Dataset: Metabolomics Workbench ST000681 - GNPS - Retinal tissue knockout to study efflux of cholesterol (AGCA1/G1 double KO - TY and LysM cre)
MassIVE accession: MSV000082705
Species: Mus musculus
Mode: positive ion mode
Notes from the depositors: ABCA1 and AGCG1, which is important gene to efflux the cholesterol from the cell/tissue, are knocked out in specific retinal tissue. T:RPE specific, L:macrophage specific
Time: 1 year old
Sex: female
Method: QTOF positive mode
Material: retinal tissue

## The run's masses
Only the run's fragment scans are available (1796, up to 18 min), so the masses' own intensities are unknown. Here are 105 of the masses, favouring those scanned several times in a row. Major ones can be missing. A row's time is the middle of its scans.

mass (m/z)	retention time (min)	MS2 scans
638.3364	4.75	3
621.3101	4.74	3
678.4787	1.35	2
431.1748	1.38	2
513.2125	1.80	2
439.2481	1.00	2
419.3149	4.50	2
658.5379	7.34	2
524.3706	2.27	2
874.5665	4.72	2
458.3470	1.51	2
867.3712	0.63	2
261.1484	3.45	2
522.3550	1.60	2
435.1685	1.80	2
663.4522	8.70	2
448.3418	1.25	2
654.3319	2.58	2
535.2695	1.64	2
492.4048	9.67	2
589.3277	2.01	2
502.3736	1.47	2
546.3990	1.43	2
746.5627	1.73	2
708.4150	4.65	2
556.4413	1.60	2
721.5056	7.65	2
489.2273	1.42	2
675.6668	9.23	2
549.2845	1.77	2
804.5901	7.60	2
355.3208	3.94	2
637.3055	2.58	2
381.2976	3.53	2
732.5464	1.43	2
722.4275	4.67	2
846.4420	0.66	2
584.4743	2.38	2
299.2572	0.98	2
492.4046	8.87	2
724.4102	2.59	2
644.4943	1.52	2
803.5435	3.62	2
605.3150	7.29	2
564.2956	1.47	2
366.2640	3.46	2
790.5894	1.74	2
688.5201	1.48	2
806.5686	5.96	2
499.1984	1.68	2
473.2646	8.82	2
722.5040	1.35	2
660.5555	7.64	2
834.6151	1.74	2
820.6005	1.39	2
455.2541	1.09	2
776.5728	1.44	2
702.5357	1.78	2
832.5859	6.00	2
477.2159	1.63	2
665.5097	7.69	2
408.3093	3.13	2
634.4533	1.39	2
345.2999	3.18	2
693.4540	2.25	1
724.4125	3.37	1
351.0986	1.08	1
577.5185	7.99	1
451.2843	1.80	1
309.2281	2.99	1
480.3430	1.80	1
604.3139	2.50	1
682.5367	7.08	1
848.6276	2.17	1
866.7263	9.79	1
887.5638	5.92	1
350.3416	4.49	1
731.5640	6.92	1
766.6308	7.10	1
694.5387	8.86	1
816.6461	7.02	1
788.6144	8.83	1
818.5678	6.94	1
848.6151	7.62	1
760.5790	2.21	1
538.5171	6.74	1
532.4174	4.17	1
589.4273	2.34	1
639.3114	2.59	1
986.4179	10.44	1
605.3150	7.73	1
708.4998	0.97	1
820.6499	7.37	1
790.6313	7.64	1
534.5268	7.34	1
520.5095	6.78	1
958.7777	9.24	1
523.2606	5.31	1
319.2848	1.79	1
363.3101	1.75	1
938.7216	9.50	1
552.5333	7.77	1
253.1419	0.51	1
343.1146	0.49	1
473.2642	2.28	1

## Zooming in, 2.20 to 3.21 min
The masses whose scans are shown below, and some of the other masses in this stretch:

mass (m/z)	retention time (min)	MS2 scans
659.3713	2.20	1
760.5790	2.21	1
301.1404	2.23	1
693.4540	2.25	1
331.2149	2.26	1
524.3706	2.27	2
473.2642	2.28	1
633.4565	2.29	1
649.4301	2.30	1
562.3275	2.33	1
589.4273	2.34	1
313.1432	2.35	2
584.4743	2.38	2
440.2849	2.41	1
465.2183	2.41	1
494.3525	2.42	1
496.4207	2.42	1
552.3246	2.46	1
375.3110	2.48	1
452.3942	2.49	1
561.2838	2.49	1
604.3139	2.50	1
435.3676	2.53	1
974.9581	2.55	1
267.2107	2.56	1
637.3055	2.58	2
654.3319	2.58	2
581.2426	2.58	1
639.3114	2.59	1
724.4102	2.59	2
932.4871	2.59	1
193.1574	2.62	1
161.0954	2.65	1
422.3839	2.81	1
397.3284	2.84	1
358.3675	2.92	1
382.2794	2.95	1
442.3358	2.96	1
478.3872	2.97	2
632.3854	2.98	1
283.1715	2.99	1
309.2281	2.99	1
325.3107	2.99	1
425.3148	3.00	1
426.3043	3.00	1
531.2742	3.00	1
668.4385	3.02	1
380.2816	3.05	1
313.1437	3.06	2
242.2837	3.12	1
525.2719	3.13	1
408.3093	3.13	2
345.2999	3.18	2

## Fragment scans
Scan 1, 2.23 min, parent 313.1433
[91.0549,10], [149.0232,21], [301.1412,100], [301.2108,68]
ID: The ion is C19H21O4+. A better scan would help confirm this.

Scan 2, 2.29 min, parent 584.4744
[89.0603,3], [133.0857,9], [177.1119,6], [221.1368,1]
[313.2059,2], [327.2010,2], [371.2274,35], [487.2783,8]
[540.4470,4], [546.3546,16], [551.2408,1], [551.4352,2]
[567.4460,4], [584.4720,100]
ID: [M+NH4]+ of C30H62O9; a weak lead is CCCCCCCCCCCCCCOCCOCCOCCOCCOCCOCCOCCOCCO or something close to it. Likely class: Organooxygen compounds.
Peak formulas, by exact mass:
  89.0603 = C4H9O2+
  133.0857 = C6H13O3+
  177.1119 = C8H17O4+
  221.1368 = C10H21O5+
  327.2010 = C14H31O8+
  371.2274 = C16H35O9+
  567.4460 = C30H63O9+
  584.4720 = C30H66NO9+ (precursor)
Candidates for C30H62O9 [M+NH4]+, with the chance of each:
  CCCCCCCCCCCCCCOCCOCCOCCOCCOCCOCCOCCOCCO (42%)
  CCCCCCCCCCCCC(C)OCCOCCOCCOCCOCCOCCOCCOCCO (in silico) (5%)
  none of these (53%)

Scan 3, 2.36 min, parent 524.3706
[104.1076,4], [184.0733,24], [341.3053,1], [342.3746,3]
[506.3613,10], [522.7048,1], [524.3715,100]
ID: Level 3: LPC 18:0 | C26H54NO7P | [M+H]+.
Peak formulas, by exact mass:
  104.1076 = C5H14NO+
  184.0733 = C5H15NO4P+
  341.3053 = C21H41O3+
  506.3613 = C26H53NO6P+
  524.3715 = C26H55NO7P+ (precursor)

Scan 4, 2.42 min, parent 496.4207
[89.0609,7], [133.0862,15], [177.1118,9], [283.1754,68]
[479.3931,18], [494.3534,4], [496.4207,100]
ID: Likely formula C26H54O7 ([M+NH4]+, ion C26H58NO7+). Likely class: Organooxygen compounds.
Peak formulas, by exact mass:
  283.1754 = C12H27O7+
  479.3931 = C26H55O7+
  496.4207 = C26H58NO7+ (precursor)

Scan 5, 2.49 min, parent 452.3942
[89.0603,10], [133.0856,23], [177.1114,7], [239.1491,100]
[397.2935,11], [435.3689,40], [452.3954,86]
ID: Likely formula C24H50O6 ([M+NH4]+, ion C24H54NO6+). Likely class: Organooxygen compounds.
Peak formulas, by exact mass:
  239.1491 = C10H23O6+
  435.3689 = C24H51O6+
  452.3954 = C24H54NO6+ (precursor)
Candidates for C24H50O6 [M+NH4]+, with the chance of each:
  CCCCCCCCCCCCCCOCCOCCOCCOCCOCCO (43%)
  CCCCCCCCCCCCC(C)OCCOCCOCCOCCOCCO (in silico) (5%)
  none of these (52%)

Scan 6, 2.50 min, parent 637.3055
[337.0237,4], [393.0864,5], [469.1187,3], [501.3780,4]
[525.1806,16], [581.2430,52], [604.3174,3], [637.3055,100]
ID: Ion formula probably C33H51O8P2+. This ion alone may not settle the call.
Peak formulas, by exact mass:
  393.0864 = C15H23O8P2+
  469.1187 = C21H27O8P2+
  525.1806 = C25H35O8P2+
  581.2430 = C29H43O8P2+
  637.3055 = C33H51O8P2+ (precursor)

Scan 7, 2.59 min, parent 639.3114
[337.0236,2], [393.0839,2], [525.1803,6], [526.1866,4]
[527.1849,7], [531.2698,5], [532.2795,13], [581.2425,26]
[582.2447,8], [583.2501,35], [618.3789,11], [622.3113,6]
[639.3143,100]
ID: Losses from the precursor: C4H8 to 583.2501. Tentative formulas, best first: C31H47N2O12+ 0.09. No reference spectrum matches.

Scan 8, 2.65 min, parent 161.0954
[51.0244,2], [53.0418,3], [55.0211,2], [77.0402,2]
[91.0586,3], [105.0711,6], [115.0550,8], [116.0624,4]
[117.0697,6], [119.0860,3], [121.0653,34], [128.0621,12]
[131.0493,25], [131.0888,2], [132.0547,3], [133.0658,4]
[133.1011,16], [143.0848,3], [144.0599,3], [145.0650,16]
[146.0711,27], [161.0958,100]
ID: The ion is C11H13O+.
Peak formulas, by exact mass:
  115.0550 = C9H7+
  116.0624 = C9H8+•
  117.0697 = C9H9+
  119.0860 = C9H11+
  121.0653 = C8H9O+
  128.0621 = C10H8+•
  131.0493 = C9H7O+
  133.1011 = C10H13+
  143.0848 = C11H11+
  145.0650 = C10H9O+
  161.0958 = C11H13O+ (precursor)

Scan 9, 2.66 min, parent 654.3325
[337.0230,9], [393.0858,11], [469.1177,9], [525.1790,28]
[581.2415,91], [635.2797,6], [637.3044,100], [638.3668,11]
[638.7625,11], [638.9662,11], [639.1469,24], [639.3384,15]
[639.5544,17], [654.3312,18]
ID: [M+NH4]+ of C33H50O8P2; best candidate, uncertain: CC(C)(C)c1ccc(OP2(=O)OCC3(CO2)COP(=O)(Oc2ccc(C(C)(C)C)cc2C(C)(C)C)OC3)c(C(C)(C)C)c1.
Peak formulas, by exact mass:
  337.0230 = C11H15O8P2+
  393.0858 = C15H23O8P2+
  469.1177 = C21H27O8P2+
  525.1790 = C25H35O8P2+
  581.2415 = C29H43O8P2+
  637.3044 = C33H51O8P2+
  654.3312 = C33H54NO8P2+ (precursor)
Candidates for C33H50O8P2 [M+NH4]+, with the chance of each:
  CC(C)(C)c1ccc(OP2(=O)OCC3(CO2)COP(=O)(Oc2ccc(C(C)(C)C)cc2C(C)(C)C)OC3)c(C(C)(C)C)c1 (61%)
  none of these (39%)

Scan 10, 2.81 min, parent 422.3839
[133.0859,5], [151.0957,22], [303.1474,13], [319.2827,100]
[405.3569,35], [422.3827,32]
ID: Likely formula C23H48O5 ([M+NH4]+, ion C23H52NO5+). Likely class: Organooxygen compounds.
Peak formulas, by exact mass:
  151.0957 = C6H15O4+
  319.2827 = C18H39O4+
  405.3569 = C23H49O5+
  422.3827 = C23H52NO5+ (precursor)

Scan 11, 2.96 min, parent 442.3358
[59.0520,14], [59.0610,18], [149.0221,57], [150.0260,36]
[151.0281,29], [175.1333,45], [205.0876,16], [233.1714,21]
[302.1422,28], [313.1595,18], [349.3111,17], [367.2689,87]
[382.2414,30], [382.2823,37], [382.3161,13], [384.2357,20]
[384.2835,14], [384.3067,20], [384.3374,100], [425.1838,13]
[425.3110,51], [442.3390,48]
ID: By mass alone: 59.0610 C2H7N2+. Formula: undetermined. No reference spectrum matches.

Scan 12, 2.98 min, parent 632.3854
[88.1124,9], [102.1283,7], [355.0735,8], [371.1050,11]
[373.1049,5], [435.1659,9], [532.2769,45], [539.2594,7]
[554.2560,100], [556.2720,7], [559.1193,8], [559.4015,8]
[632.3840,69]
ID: By mass alone: 102.1283 C6H16N+, 88.1124 C5H14N+. Formula: undetermined. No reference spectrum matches.

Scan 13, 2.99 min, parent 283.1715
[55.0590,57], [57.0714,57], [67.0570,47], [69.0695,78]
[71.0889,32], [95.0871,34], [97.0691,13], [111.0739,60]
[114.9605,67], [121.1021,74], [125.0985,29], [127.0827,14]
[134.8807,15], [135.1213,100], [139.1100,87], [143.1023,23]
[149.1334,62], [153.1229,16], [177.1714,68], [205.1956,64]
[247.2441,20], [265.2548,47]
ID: By mass alone: 69.0695 C5H9+. Formula: undetermined. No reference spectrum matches.

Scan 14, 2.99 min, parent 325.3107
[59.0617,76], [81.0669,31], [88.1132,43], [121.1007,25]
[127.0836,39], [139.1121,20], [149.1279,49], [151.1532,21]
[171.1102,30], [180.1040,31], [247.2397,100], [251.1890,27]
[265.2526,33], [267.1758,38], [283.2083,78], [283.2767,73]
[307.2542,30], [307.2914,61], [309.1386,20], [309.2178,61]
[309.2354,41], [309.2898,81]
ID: By mass alone: 139.1121 C9H15O+, 121.1007 C9H13+. Formula: undetermined. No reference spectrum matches.

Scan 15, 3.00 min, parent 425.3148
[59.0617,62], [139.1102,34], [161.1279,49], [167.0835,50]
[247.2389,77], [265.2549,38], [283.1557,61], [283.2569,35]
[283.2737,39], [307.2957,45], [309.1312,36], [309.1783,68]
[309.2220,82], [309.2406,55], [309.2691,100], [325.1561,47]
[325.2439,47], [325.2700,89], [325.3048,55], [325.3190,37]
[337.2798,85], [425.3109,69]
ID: Formula: undetermined. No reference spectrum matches.

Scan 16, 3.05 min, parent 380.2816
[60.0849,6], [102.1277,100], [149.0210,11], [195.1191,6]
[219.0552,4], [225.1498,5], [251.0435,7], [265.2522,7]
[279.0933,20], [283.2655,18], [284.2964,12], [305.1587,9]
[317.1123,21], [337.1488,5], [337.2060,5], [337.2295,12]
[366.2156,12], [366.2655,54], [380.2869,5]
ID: Ion formula probably C22H38NO4+. A better scan would help confirm this.

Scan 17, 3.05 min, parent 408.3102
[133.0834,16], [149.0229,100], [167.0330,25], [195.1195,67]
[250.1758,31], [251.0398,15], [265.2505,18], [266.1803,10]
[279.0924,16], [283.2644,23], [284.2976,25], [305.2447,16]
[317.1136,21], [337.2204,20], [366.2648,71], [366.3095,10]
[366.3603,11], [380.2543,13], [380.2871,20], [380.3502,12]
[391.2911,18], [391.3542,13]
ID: The ion is C24H42NO4+.

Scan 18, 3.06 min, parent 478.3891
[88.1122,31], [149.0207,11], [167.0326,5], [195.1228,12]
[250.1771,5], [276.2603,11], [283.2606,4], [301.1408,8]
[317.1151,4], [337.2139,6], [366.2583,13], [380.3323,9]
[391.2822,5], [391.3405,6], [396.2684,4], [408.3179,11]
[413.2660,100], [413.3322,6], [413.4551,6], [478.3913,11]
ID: Ion formula probably C29H52NO4+. Some main peaks are unassigned, so the spectrum may be mixed.

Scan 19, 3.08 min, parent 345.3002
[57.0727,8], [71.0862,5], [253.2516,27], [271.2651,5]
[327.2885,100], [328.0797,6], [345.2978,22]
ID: The ion is C20H41O4+. Likely class: Glycerolipids.
Peak formulas, by exact mass:
  71.0862 = C5H11+
  253.2516 = C17H33O+
  327.2885 = C20H39O3+
  345.2978 = C20H41O4+ (precursor)

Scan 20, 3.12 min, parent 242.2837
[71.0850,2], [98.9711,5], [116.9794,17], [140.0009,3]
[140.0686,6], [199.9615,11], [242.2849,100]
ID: Ion formula probably C16H36N+.

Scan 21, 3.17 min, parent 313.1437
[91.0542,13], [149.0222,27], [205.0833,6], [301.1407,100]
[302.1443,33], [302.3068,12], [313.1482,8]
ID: The ion is C19H21O4+. A better scan would help confirm this.

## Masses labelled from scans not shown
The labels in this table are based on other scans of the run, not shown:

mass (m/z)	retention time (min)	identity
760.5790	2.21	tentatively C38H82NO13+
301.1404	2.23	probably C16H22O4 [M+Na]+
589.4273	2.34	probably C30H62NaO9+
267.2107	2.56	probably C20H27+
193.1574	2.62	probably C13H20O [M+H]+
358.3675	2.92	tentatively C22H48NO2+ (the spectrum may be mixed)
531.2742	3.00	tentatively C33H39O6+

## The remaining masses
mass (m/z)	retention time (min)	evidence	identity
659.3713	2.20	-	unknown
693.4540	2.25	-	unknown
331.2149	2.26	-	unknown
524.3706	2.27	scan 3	LPC 18:0, C26H54NO7P [M+H]+
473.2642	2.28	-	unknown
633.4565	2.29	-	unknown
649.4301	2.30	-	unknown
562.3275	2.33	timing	probably [M+K]+ of the molecule that gives 524.3706 (LPC 18:0)
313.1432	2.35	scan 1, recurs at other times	probably C19H21O4+ (perhaps background, or a peak's tail)
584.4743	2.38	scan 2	tentatively CCCCCCCCCCCCCCOCCOCCOCCOCCOCCOCCOCCOCCO or an isomer, C30H62O9 [M+NH4]+, usually a lab contaminant
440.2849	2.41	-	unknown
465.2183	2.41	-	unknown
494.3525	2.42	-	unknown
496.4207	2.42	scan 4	probably C26H54O7 [M+NH4]+, in a PEG-type series, so probably a contaminant
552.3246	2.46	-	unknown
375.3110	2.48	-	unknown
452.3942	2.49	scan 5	probably C24H50O6 [M+NH4]+, in a PEG-type series, so probably a contaminant
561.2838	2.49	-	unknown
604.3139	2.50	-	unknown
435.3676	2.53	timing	probably [M+H]+ of the molecule that gives 452.3942 (C24H50O6), in a PEG-type series, so probably a contaminant
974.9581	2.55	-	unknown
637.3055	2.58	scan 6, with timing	probably [M+H]+ of the molecule that gives 654.3319 (C33H50O8P2), usually a lab contaminant
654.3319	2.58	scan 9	tentatively CC(C)(C)c1ccc(OP2(=O)OCC3(CO2)COP(=O)(Oc2ccc(C(C)(C)C)cc2C(C)(C)C)OC3)c(C(C)(C)C)c1, C33H50O8P2 [M+NH4]+, usually a lab contaminant
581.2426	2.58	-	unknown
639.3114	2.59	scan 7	unknown
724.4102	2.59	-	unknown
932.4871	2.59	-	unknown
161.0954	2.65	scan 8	C11H13O+
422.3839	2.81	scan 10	probably C23H48O5 [M+NH4]+
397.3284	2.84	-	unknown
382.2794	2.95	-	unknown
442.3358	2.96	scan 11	unknown
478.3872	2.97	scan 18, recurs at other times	tentatively C29H52NO4+ (the spectrum may be mixed) (perhaps background, or a peak's tail)
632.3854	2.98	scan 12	unknown
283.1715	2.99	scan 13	unknown
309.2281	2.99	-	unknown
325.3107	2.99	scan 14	unknown
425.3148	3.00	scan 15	unknown
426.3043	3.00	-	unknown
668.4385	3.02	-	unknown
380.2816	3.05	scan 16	tentatively C22H38NO4+
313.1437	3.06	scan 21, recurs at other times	probably C19H21O4+ (perhaps background, or a peak's tail)
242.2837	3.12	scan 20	tentatively C16H36N+
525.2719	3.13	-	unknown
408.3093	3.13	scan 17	probably C24H42NO4+
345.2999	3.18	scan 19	C20H41O4+

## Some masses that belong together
- At 2.27 min, 2 masses probably come from one molecule, LPC 18:0 (C26H54NO7P): 524.3706 [M+H]+ and 562.3275 [M+K]+.
- At 2.49 min, 2 masses probably come from one molecule, C24H50O6, in a PEG-type series, so probably a contaminant: 452.3942 [M+NH4]+ and 435.3676 [M+H]+.
- At 2.58 min, 2 masses probably come from one molecule, tentatively CC(C)(C)c1ccc(OP2(=O)OCC3(CO2)COP(=O)(Oc2ccc(C(C)(C)C)cc2C(C)(C)C)OC3)c(C(C)(C)C)c1 (C33H50O8P2), usually a lab contaminant: 654.3319 [M+NH4]+ and 637.3055 [M+H]+.